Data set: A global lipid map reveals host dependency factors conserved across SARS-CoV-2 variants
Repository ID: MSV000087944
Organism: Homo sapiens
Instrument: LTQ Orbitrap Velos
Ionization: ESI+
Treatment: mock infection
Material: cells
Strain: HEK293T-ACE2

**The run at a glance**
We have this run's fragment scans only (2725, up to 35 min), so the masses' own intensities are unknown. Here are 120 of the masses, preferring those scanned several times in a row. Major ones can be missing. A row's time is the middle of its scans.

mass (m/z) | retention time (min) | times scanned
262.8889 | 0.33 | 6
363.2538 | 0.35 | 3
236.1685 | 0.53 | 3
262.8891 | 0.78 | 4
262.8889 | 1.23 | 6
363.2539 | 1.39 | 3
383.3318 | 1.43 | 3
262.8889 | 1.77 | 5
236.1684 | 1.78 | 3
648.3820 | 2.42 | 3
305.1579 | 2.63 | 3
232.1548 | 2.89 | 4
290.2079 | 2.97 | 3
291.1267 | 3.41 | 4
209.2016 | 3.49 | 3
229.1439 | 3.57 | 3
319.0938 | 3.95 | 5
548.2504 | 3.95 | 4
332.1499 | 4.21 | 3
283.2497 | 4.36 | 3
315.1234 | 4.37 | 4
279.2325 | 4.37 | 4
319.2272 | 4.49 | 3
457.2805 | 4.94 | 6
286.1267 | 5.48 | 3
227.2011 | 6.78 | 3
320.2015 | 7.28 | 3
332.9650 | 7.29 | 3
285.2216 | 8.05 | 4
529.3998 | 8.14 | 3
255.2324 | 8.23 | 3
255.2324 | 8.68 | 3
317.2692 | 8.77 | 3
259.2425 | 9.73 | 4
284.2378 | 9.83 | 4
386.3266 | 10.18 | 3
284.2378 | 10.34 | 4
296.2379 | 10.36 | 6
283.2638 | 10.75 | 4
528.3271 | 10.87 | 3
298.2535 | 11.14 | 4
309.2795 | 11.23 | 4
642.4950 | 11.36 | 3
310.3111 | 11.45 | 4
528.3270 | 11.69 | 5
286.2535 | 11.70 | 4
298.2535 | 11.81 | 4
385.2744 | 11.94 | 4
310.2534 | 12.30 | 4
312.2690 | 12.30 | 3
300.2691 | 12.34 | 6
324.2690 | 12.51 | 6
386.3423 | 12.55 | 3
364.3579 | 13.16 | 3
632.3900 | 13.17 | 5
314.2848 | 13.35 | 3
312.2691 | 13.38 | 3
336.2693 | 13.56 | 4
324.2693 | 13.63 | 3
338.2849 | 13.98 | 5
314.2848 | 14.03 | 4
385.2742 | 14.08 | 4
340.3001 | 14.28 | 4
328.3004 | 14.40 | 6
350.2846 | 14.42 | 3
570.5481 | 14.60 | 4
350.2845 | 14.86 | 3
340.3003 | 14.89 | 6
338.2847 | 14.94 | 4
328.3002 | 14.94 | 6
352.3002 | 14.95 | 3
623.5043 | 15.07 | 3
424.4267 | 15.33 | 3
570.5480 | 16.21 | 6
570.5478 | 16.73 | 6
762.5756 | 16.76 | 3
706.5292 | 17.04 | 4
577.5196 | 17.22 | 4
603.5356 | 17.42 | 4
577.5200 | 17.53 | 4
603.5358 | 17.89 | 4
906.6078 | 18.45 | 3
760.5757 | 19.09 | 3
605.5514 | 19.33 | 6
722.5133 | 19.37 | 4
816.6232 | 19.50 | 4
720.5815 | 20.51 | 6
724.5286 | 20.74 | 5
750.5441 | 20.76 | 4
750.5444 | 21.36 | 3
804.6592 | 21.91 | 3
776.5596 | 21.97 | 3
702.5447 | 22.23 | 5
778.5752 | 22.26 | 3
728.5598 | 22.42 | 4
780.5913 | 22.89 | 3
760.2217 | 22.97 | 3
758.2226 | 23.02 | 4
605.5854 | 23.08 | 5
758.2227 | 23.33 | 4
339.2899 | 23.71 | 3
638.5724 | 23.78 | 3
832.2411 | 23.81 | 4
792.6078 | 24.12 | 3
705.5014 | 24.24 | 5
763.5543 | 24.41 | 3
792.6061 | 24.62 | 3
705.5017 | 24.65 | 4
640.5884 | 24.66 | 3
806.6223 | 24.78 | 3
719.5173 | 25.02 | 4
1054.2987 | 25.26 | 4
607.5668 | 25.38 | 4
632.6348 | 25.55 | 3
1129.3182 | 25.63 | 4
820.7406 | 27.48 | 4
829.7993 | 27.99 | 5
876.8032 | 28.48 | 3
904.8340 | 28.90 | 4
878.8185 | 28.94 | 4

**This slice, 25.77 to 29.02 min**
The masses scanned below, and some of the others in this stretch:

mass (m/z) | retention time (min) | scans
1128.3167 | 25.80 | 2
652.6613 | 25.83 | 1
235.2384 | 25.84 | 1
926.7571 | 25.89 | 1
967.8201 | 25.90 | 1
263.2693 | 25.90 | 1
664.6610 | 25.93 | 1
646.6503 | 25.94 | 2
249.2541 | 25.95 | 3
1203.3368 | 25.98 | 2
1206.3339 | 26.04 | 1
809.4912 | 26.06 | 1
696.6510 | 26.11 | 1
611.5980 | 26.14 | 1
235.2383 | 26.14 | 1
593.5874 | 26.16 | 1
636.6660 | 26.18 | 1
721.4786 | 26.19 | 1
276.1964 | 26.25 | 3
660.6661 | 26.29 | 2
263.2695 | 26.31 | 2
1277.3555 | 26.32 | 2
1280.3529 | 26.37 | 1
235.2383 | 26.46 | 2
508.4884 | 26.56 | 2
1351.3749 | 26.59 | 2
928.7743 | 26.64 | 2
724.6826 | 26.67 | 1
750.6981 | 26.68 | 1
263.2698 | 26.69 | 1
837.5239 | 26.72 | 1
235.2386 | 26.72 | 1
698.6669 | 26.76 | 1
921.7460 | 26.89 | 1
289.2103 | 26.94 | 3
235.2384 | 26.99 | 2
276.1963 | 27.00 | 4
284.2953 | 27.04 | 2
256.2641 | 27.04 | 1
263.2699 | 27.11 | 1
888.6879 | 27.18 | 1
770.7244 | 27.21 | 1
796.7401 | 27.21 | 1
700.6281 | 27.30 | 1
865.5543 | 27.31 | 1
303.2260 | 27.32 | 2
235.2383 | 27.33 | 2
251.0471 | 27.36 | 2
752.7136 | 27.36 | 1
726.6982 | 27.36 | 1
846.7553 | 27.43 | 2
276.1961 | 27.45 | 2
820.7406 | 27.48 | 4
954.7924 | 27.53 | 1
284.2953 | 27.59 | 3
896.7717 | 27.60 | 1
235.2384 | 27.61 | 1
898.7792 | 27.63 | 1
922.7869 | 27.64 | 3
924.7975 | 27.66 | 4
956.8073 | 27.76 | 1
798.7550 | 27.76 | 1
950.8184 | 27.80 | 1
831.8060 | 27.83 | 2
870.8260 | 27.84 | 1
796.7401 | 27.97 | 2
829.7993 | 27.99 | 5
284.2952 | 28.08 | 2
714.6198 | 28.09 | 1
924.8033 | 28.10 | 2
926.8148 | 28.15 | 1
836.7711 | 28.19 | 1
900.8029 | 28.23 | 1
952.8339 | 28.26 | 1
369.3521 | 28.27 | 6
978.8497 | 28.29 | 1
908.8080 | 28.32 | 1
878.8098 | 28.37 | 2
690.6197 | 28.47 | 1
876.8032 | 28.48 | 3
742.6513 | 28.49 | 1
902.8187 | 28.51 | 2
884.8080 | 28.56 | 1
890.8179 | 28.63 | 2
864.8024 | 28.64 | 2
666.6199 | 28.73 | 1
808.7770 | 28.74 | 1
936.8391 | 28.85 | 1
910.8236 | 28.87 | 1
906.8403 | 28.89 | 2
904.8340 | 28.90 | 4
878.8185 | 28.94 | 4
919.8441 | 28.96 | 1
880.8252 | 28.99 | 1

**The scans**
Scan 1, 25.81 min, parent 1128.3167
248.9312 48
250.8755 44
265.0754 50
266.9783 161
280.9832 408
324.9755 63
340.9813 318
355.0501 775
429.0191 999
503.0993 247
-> Likely siloxane background ion. A better scan would help confirm this.

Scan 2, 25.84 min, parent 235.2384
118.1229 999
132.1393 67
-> Tentative composition C12H31N2O2+.
Assigned peaks: 118.1229: C6H16NO+ | 132.1393: C7H18NO+

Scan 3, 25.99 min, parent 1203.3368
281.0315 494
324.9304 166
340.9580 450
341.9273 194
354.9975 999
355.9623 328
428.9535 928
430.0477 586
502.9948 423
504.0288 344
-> Likely siloxane background ion. A better scan would help confirm this.

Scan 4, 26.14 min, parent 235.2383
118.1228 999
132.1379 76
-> Tentative composition C12H31N2O2+.
Assigned peaks: 118.1228: C6H16NO+ | 132.1379: C7H18NO+

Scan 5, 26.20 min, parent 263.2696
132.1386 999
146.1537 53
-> Tentative composition C14H35N2O2+.
Assigned peaks: 132.1386: C7H18NO+ | 146.1537: C8H20NO+

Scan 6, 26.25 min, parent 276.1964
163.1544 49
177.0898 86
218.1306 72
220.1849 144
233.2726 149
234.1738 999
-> Composition C17H26NO2+; not identified further. A better scan would help confirm this. Some main peaks are unassigned, so the spectrum may be mixed.

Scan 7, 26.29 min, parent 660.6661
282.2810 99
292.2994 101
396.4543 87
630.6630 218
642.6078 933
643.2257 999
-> Composition C44H86NO2+; not identified further. A better scan would help confirm this. Some main peaks are unassigned, so the spectrum may be mixed.

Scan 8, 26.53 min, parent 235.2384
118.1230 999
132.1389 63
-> Tentative composition C12H31N2O2+.
Assigned peaks: 118.1230: C6H16NO+ | 132.1389: C7H18NO+

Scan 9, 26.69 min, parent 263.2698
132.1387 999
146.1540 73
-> Tentative composition C14H35N2O2+. A better scan would help confirm this.
Assigned peaks: 132.1387: C7H18NO+ | 146.1540: C8H20NO+

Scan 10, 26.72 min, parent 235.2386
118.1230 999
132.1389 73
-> Tentative composition C12H31N2O2+.
Assigned peaks: 118.1230: C6H16NO+ | 132.1389: C7H18NO+

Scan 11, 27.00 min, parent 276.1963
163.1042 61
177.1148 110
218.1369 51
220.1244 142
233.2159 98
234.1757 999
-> Composition C17H26NO2+; not identified further. A better scan would help confirm this. Some main peaks are unassigned, so the spectrum may be mixed.

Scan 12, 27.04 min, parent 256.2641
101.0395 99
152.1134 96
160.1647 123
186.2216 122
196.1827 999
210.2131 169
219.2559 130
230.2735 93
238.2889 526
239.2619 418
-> Tentative composition C16H34NO+.
Assigned peaks: 186.2216: C12H28N+ (C4H6O lost)

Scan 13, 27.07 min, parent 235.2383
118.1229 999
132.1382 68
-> Tentative composition C12H31N2O2+.
Assigned peaks: 118.1229: C6H16NO+ | 132.1382: C7H18NO+

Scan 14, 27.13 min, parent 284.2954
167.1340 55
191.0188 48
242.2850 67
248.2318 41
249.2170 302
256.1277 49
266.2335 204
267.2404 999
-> Tentative composition C18H38NO+. Some main peaks are unassigned, so the spectrum may be mixed.

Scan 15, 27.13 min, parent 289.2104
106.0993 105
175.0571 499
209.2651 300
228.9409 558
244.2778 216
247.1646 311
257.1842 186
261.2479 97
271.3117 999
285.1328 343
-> Neutral losses: CH4O to 257.1842, C3H6 to 247.1646.

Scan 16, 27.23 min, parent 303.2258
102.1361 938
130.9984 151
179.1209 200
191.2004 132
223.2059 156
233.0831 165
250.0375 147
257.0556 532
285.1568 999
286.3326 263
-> Composition C13H32N2NaO4+; not identified further. Another ion of the same compound would help confirm this. Some main peaks are unassigned, so the spectrum may be mixed.

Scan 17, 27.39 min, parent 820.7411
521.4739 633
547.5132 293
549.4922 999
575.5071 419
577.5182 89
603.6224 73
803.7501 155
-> Composition C51H98NO6+; not identified further.

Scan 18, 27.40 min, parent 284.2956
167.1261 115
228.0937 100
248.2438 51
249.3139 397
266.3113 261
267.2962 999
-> Tentative composition C18H38NO+. Some main peaks are unassigned, so the spectrum may be mixed.

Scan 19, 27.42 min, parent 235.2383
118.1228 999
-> Tentative composition C12H31N2O2+.
Assigned peaks: 118.1228: C6H16NO+

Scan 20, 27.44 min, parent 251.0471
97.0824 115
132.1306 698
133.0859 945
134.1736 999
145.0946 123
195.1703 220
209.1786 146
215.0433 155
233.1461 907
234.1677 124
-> Unknown.

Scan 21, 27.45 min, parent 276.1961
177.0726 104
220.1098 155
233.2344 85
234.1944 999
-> Tentative composition C17H26NO2+. Some main peaks are unassigned, so the spectrum may be mixed.

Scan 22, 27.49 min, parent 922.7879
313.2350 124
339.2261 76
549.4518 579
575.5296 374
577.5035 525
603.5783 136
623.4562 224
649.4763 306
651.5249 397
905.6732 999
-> Tentative composition C59H104NO6+.

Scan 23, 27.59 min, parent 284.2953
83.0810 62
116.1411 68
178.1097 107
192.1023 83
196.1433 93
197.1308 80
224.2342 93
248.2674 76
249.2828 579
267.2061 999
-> Tentative composition C18H38NO+. Some main peaks are unassigned, so the spectrum may be mixed.

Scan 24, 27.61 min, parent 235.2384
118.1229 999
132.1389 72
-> Tentative composition C12H31N2O2+.
Assigned peaks: 118.1229: C6H16NO+ | 132.1389: C7H18NO+

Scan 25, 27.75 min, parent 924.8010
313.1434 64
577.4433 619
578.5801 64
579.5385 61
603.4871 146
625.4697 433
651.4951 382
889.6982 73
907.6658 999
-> Composition C59H106NO6+; not identified further. A better scan would help confirm this. Some main peaks are unassigned, so the spectrum may be mixed.

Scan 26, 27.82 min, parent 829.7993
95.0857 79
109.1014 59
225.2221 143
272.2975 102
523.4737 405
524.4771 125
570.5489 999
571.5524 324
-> Fragments with one fitting formula: 109.1014 C8H13+, 95.0857 C7H11+.

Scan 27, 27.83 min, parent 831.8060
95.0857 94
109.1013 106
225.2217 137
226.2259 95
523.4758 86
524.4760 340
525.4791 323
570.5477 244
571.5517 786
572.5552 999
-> Fragments with one fitting formula: 109.1013 C8H13+, 95.0857 C7H11+.

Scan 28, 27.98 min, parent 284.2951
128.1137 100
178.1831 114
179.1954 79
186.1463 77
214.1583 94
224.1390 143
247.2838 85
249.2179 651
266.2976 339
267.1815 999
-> Tentative composition C18H38NO+. Some main peaks are unassigned, so the spectrum may be mixed.

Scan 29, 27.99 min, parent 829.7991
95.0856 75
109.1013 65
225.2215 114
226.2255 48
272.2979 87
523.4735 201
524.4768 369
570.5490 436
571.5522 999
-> Fragments with one fitting formula: 109.1013 C8H13+, 95.0856 C7H11+.

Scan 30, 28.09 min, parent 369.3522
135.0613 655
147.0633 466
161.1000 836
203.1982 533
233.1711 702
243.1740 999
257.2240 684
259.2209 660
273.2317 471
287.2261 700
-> Composition C27H45+; not identified further. A better scan would help confirm this. Some main peaks are unassigned, so the spectrum may be mixed.

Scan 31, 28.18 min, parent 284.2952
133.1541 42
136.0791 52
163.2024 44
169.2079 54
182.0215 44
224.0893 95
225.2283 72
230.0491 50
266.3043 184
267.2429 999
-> Tentative composition C18H38NO+. Some main peaks are unassigned, so the spectrum may be mixed.

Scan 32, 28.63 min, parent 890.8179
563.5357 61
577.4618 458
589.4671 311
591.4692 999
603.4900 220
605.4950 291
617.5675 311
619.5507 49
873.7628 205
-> Tentative composition C56H108NO6+. Some main peaks are unassigned, so the spectrum may be mixed.

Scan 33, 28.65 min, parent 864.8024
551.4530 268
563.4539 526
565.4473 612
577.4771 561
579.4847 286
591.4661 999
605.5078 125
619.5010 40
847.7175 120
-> Tentative composition C54H106NO6+. A better scan would help confirm this. Some main peaks are unassigned, so the spectrum may be mixed.

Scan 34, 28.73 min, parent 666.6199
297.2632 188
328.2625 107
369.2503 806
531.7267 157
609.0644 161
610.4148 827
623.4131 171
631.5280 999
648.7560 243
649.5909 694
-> Tentative composition C45H80NO2+. A better scan would help confirm this.

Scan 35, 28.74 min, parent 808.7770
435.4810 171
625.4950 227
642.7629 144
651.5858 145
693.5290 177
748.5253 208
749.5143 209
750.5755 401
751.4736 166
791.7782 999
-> Tentative composition C51H102NO5+.

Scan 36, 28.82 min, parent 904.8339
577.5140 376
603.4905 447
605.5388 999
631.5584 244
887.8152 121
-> Composition C57H110NO6+; not identified further.

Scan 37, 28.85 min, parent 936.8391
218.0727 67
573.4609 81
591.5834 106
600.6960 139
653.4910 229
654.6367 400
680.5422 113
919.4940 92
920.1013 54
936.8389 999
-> Tentative composition C61H110NO5+. A better scan would help confirm this.

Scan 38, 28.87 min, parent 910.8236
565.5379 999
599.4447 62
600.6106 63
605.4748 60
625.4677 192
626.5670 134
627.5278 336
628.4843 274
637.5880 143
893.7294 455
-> Tentative composition C59H108NO5+.

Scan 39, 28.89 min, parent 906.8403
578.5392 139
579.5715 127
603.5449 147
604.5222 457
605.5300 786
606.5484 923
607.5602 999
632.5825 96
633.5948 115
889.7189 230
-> Composition C57H110NO6+; not identified further. What was isolated is the M+2 isotope of that ion.

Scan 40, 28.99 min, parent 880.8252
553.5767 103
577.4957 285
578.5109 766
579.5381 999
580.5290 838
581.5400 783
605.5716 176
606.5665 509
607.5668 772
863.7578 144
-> Tentative composition C55H108NO6+. What was isolated is the M+2 isotope of that ion.

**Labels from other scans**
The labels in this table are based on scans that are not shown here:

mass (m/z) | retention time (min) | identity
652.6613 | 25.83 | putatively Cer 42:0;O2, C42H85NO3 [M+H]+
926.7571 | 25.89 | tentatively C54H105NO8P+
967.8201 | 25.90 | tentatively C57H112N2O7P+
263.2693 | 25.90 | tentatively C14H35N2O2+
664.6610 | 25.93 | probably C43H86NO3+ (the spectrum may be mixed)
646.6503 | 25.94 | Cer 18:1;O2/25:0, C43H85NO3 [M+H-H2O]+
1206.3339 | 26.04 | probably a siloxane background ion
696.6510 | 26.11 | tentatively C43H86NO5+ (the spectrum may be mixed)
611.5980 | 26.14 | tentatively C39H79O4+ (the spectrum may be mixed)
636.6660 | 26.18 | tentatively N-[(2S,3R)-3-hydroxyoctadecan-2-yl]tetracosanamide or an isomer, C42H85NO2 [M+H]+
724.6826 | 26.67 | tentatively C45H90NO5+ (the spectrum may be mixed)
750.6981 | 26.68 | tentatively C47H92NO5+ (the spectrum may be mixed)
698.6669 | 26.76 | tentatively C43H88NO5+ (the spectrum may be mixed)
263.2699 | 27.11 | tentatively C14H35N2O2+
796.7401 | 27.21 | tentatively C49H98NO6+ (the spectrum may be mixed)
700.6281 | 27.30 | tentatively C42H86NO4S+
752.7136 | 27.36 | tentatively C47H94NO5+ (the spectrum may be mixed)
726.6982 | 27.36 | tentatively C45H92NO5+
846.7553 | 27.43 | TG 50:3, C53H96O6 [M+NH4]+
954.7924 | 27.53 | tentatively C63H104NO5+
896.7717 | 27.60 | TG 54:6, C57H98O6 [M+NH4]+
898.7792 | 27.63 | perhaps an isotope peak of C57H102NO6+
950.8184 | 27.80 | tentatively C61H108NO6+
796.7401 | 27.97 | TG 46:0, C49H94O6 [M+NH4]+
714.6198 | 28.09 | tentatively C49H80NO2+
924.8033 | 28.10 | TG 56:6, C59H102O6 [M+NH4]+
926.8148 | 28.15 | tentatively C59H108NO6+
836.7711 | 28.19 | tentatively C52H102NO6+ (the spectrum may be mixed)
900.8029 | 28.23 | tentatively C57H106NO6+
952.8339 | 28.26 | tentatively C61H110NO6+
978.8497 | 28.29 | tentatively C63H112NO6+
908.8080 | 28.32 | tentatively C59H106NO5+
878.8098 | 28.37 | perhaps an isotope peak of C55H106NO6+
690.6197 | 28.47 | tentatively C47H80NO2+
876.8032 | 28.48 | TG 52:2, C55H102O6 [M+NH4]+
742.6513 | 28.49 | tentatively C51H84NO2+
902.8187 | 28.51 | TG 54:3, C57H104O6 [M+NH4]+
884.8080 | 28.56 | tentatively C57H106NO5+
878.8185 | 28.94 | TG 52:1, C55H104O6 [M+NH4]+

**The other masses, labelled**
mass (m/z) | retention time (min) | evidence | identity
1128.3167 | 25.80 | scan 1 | probably a siloxane background ion
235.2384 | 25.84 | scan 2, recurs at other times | tentatively C12H31N2O2+ (perhaps background, or a peak's tail)
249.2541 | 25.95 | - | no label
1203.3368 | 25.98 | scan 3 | probably a siloxane background ion
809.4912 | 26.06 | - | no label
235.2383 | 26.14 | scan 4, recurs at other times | tentatively C12H31N2O2+ (perhaps background, or a peak's tail)
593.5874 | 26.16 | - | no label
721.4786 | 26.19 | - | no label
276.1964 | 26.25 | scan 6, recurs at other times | probably C17H26NO2+ (the spectrum may be mixed) (perhaps background, or a peak's tail)
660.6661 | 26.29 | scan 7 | probably C44H86NO2+ (the spectrum may be mixed)
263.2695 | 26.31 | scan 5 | tentatively C14H35N2O2+
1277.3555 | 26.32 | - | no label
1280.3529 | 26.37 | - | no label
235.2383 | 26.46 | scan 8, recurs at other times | tentatively C12H31N2O2+ (perhaps background, or a peak's tail)
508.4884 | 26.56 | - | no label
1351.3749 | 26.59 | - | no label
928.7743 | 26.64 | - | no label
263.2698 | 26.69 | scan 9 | tentatively C14H35N2O2+
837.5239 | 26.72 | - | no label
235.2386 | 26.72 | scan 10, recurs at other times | tentatively C12H31N2O2+ (perhaps background, or a peak's tail)
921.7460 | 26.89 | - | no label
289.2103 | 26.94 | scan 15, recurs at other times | no label (perhaps background, or a peak's tail)
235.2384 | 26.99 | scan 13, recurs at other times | tentatively C12H31N2O2+ (perhaps background, or a peak's tail)
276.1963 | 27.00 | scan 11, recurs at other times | probably C17H26NO2+ (the spectrum may be mixed) (perhaps background, or a peak's tail)
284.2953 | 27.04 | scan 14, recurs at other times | tentatively C18H38NO+ (the spectrum may be mixed) (perhaps background, or a peak's tail)
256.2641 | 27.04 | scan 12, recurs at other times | tentatively C16H34NO+ (perhaps background, or a peak's tail)
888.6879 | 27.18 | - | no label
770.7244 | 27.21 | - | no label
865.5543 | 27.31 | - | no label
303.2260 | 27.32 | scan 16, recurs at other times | probably C13H32N2NaO4+ (the spectrum may be mixed) (perhaps background, or a peak's tail)
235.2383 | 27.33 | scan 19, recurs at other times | tentatively C12H31N2O2+ (perhaps background, or a peak's tail)
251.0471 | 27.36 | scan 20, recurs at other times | no label (perhaps background, or a peak's tail)
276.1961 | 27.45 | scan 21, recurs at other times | tentatively C17H26NO2+ (the spectrum may be mixed) (perhaps background, or a peak's tail)
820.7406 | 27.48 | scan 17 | probably C51H98NO6+
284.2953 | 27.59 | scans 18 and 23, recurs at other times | tentatively C18H38NO+ (the spectrum may be mixed) (perhaps background, or a peak's tail)
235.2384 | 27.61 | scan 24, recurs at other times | tentatively C12H31N2O2+ (perhaps background, or a peak's tail)
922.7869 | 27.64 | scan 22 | tentatively C59H104NO6+
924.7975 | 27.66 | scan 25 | probably C59H106NO6+ (the spectrum may be mixed)
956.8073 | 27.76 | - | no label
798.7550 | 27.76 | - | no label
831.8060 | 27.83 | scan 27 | no label
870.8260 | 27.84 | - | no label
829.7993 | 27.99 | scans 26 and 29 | no label
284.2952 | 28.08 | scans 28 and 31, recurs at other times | tentatively C18H38NO+ (the spectrum may be mixed) (perhaps background, or a peak's tail)
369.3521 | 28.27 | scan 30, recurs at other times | probably C27H45+ (the spectrum may be mixed) (perhaps background, or a peak's tail)
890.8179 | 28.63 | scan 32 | tentatively C56H108NO6+ (the spectrum may be mixed)
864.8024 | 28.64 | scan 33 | tentatively C54H106NO6+ (the spectrum may be mixed)
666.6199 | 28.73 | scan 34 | tentatively C45H80NO2+
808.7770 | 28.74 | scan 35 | tentatively C51H102NO5+
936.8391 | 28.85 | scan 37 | tentatively C61H110NO5+
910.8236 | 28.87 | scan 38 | tentatively C59H108NO5+
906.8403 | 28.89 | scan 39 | perhaps an isotope peak of C57H110NO6+
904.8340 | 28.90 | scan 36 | probably C57H110NO6+
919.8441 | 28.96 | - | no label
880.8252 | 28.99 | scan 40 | perhaps an isotope peak of C55H108NO6+